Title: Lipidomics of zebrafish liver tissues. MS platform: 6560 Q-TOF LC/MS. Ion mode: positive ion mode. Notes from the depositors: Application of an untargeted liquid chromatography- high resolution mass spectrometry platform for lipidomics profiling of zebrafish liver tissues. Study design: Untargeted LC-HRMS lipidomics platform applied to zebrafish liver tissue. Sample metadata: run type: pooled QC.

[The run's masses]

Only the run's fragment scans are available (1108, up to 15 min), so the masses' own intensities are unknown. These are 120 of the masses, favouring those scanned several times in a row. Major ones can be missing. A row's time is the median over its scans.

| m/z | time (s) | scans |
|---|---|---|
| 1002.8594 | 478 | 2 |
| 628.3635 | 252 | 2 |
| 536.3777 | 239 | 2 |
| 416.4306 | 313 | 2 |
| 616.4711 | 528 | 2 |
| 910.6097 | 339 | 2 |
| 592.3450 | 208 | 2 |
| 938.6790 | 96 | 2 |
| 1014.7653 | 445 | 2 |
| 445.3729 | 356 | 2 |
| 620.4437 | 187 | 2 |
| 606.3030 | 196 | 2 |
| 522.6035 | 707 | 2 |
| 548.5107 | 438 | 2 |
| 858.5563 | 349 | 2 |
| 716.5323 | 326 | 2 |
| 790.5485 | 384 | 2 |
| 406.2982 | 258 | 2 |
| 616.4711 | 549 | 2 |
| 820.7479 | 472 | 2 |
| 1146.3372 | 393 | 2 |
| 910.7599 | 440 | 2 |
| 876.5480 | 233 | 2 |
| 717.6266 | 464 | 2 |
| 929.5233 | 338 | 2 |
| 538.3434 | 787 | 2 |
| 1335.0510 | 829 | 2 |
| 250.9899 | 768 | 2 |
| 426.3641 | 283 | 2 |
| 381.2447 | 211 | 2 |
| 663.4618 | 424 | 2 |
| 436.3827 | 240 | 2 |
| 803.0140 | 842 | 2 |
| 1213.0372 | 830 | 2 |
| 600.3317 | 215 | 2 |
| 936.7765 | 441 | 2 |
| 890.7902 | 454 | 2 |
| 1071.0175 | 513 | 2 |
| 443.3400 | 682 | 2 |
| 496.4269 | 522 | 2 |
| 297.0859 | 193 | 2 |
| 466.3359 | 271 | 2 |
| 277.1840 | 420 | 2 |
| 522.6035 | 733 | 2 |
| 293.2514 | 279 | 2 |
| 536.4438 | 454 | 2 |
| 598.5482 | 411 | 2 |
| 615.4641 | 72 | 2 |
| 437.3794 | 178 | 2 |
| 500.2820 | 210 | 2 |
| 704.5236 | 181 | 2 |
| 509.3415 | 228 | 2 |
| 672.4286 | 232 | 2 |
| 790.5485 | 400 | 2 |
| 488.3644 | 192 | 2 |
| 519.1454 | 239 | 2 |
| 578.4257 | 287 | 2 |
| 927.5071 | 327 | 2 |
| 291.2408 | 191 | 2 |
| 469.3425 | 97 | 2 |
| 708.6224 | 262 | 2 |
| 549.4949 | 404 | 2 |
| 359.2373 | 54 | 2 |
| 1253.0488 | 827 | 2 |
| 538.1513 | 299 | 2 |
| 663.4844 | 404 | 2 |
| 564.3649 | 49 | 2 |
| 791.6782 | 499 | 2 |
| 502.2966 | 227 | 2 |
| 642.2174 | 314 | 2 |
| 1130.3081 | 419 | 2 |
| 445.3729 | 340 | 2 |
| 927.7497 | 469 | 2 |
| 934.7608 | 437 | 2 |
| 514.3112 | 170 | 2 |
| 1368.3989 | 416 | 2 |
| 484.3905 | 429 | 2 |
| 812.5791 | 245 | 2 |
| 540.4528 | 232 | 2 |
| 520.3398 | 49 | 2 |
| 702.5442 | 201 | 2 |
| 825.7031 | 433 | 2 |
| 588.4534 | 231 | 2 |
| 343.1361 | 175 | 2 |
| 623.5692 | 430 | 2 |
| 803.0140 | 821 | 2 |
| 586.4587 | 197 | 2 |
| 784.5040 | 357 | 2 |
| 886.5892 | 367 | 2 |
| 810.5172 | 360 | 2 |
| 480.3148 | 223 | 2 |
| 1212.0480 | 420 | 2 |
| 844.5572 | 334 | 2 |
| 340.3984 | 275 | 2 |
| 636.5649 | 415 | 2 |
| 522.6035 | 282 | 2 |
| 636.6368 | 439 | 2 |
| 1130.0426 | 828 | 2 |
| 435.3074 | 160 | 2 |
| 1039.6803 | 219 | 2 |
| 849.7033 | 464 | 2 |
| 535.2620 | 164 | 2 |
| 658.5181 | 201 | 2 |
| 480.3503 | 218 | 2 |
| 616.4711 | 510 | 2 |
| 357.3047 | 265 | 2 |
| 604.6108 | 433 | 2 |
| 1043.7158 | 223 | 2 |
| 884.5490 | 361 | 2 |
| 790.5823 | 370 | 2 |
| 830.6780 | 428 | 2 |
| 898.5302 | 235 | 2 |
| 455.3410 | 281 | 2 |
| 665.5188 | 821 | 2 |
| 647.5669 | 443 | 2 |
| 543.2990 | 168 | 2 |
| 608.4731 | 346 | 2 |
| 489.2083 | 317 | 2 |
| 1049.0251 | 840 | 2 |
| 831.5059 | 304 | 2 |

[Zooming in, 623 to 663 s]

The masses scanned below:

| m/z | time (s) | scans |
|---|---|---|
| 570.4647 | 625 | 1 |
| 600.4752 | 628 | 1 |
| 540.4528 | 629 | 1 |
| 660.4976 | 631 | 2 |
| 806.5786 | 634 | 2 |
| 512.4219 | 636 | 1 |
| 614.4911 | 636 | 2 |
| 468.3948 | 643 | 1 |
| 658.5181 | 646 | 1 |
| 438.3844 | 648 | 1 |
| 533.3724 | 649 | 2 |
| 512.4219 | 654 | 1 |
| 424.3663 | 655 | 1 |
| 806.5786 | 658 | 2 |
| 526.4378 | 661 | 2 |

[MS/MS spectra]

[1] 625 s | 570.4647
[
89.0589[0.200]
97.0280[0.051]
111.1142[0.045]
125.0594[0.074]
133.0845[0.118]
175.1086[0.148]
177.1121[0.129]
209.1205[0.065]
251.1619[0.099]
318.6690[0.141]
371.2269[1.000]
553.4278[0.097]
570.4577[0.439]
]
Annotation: Assigned product ions: 371.2269 C16H35O9+, 89.0589 C4H9O2+. C29H64NO9+; most likely C29H60O9 as [M+NH4]+. No structure assigned. Confidence 0.91.
Structure candidates for C29H60O9 [M+NH4]+, most likely first:
  23% CCCCCCCCCCCC(C)OCCOCCOCCOCCOCCOCCOCCOCCO
  6% CCCCCCCCCCCCCOCCOCCOCCOCCOCCOCCOCCOCCO
  3% CCCCCCC(CCCCCC)OCCOCCOCCOCCOCCOCCOCCOCCO (in silico)
  68% something else

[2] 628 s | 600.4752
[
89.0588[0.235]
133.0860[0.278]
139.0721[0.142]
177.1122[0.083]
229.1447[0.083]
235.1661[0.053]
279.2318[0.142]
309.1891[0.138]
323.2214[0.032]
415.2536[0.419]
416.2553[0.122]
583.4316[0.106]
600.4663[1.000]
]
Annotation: Likely Polidocanol, CCCCCCCCCCCCOCCOCCOCCOCCOCCOCCOCCOCCOCCO or a close isomer (C30H62O10, [M+NH4]+). Confidence 0.87.

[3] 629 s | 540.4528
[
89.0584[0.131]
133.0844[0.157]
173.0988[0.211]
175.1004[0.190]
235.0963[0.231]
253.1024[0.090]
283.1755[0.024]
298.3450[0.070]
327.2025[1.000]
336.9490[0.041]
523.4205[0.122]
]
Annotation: Neutral losses: NH3 to 523.4205. Peaks explained: 523.4205 C28H59O8+, 327.2025 C14H31O8+, 298.3450 C20H44N+. C28H62NO8+; most likely C28H58O8 as [M+NH4]+. No structure assigned. Confidence 0.81.
Structure candidates for C28H58O8 [M+NH4]+, most likely first:
  13% CCCCCCCCCCCCCCOCCOCCOCCOCCOCCOCCOCCO
  6% CCCCCCCCCCCCC(C)OCCOCCOCCOCCOCCOCCOCCO (in silico)
  81% something else

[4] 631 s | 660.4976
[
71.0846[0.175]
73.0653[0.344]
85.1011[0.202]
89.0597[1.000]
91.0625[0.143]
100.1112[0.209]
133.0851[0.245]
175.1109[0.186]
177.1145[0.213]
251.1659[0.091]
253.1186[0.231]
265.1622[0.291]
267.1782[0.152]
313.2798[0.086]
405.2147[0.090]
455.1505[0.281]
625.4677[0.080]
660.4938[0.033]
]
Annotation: By mass alone: 100.1112 C6H14N+, 89.0597 C4H9O2+, 85.1011 C6H13+, 73.0653 C4H9O+, 71.0846 C5H11+. Possible markers: 89.0597 (polyethylene glycol unit). No formula scored well. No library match.

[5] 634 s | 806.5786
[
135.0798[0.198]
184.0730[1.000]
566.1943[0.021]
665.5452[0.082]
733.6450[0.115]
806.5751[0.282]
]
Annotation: Fragments are those of a phosphatidylcholine. Mass fits PC 38:6, C46H80NO8P, as [M+H]+.

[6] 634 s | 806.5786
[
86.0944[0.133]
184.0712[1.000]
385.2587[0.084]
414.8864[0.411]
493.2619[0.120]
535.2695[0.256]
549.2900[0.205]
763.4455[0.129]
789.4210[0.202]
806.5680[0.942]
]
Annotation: Best ion formula, uncertain: C46H81NO8P+. A better scan would help confirm this.

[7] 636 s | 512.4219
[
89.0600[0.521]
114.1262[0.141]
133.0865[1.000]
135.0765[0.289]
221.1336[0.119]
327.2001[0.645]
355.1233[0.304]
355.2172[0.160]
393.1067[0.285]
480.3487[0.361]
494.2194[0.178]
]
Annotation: C26H58NO8+; most likely C26H54O8 as [M+NH4]+. No structure assigned. Confidence 0.74.
Structure candidates for C26H54O8 [M+NH4]+, most likely first:
  46% Dodecylheptaglycol, CCCCCCCCCCCCOCCOCCOCCOCCOCCOCCOCCO
  54% something else

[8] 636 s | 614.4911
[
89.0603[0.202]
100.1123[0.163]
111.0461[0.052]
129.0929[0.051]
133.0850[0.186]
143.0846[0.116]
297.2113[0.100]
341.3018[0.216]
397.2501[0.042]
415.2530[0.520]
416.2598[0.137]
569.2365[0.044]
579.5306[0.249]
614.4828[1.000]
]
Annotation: Best ion formula, uncertain: C31H68NO10+. A better scan would help confirm this. Confidence 0.77.

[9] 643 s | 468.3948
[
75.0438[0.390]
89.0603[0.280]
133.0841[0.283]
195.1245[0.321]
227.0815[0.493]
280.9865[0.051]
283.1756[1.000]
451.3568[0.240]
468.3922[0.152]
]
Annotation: Best ion formula, uncertain: C24H54NO7+. Confidence 0.78.

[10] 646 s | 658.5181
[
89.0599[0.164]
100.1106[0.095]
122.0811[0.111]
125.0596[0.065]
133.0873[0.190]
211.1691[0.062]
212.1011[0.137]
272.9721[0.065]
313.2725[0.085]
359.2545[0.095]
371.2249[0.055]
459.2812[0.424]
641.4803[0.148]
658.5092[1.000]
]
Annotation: Best ion formula, uncertain: C33H72NO11+. A better scan would help confirm this. Confidence 0.74.

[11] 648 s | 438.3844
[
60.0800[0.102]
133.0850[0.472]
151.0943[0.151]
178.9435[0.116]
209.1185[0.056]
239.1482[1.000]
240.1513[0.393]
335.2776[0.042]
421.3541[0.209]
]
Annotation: C23H52NO6+; most likely C23H48O6 as [M+NH4]+. No structure assigned. Confidence 0.91.
Structure candidates for C23H48O6 [M+NH4]+, most likely first:
  16% 2-[2-[2-[2-(2-tridecoxyethoxy)ethoxy]ethoxy]ethoxy]ethanol, CCCCCCCCCCCCCOCCOCCOCCOCCOCCO
  12% CCCCCCCCCCCC(C)OCCOCCOCCOCCOCCO (in silico)
  72% something else

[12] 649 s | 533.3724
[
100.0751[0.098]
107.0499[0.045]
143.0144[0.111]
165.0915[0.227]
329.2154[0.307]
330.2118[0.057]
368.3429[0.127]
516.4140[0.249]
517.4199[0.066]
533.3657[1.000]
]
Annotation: Best ion formula, uncertain: C26H54NaO9+. Another ion of the same compound would help confirm this.

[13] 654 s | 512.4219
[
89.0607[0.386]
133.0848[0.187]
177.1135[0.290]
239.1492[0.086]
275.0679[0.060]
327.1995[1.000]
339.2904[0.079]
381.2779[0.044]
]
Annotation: Fragments: 327.1995 C14H31O8+, 239.1492 C10H23O6+, 133.0848 C6H13O3+. The ion is C26H58NO8+. Confidence 0.99.

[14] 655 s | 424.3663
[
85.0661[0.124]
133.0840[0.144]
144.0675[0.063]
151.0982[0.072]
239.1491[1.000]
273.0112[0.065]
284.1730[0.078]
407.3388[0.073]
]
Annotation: Tentatively Laureth-5, CCCCCCCCCCCCOCCOCCOCCOCCOCCO or a related isomer (C22H46O6, [M+NH4]+). Confidence 0.64.

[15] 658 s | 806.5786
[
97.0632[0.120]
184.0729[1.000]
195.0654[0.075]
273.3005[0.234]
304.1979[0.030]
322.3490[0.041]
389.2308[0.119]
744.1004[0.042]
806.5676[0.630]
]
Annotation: Level 3: PC 38:6 | C46H80NO8P | [M+H]+.

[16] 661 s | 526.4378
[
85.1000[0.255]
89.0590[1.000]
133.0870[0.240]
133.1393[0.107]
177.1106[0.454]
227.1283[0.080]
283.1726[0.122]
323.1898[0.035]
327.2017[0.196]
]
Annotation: Assigned product ions: 327.2017 C14H31O8+, 227.1283 C12H19O4+, 85.1000 C6H13+. C27H60NO8+; most likely C27H56O8 as [M+NH4]+. No structure assigned. Confidence 0.96.
Structure candidates for C27H56O8 [M+NH4]+, most likely first:
  19% CCCCCCCCCCCCCOCCOCCOCCOCCOCCOCCOCCO
  10% CCCCCCCCCCCC(C)OCCOCCOCCOCCOCCOCCOCCO (in silico)
  71% something else

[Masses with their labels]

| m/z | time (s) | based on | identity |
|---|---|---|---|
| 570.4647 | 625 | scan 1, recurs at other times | probably C29H60O9 [M+NH4]+ (perhaps background, or a peak's tail) |
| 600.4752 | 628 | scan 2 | likely Polidocanol or an isomer, C30H62O10 [M+NH4]+, usually a lab contaminant |
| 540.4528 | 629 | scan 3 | probably C28H58O8 [M+NH4]+ |
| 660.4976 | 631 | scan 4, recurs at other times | unlabelled (perhaps background, or a peak's tail) |
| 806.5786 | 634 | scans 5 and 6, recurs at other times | PC 38:6, C46H80NO8P [M+H]+ (perhaps background, or a peak's tail) |
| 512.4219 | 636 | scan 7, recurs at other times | probably C26H54O8 [M+NH4]+ (perhaps background, or a peak's tail) |
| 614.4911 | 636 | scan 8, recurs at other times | tentatively C31H68NO10+ (perhaps background, or a peak's tail) |
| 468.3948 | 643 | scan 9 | tentatively C24H54NO7+ |
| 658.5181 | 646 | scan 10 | tentatively C33H72NO11+ |
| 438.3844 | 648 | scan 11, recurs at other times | probably C23H48O6 [M+NH4]+ (perhaps background, or a peak's tail) |
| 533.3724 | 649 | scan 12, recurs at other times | tentatively C26H54NaO9+ (perhaps background, or a peak's tail) |
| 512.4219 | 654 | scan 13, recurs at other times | C26H58NO8+ (perhaps background, or a peak's tail) |
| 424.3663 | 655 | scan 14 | tentatively Laureth-5 or an isomer, C22H46O6 [M+NH4]+, usually a lab contaminant |
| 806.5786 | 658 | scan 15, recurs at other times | PC 38:6, C46H80NO8P [M+H]+ (perhaps background, or a peak's tail) |
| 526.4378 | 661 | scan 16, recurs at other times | probably C27H56O8 [M+NH4]+ (perhaps background, or a peak's tail) |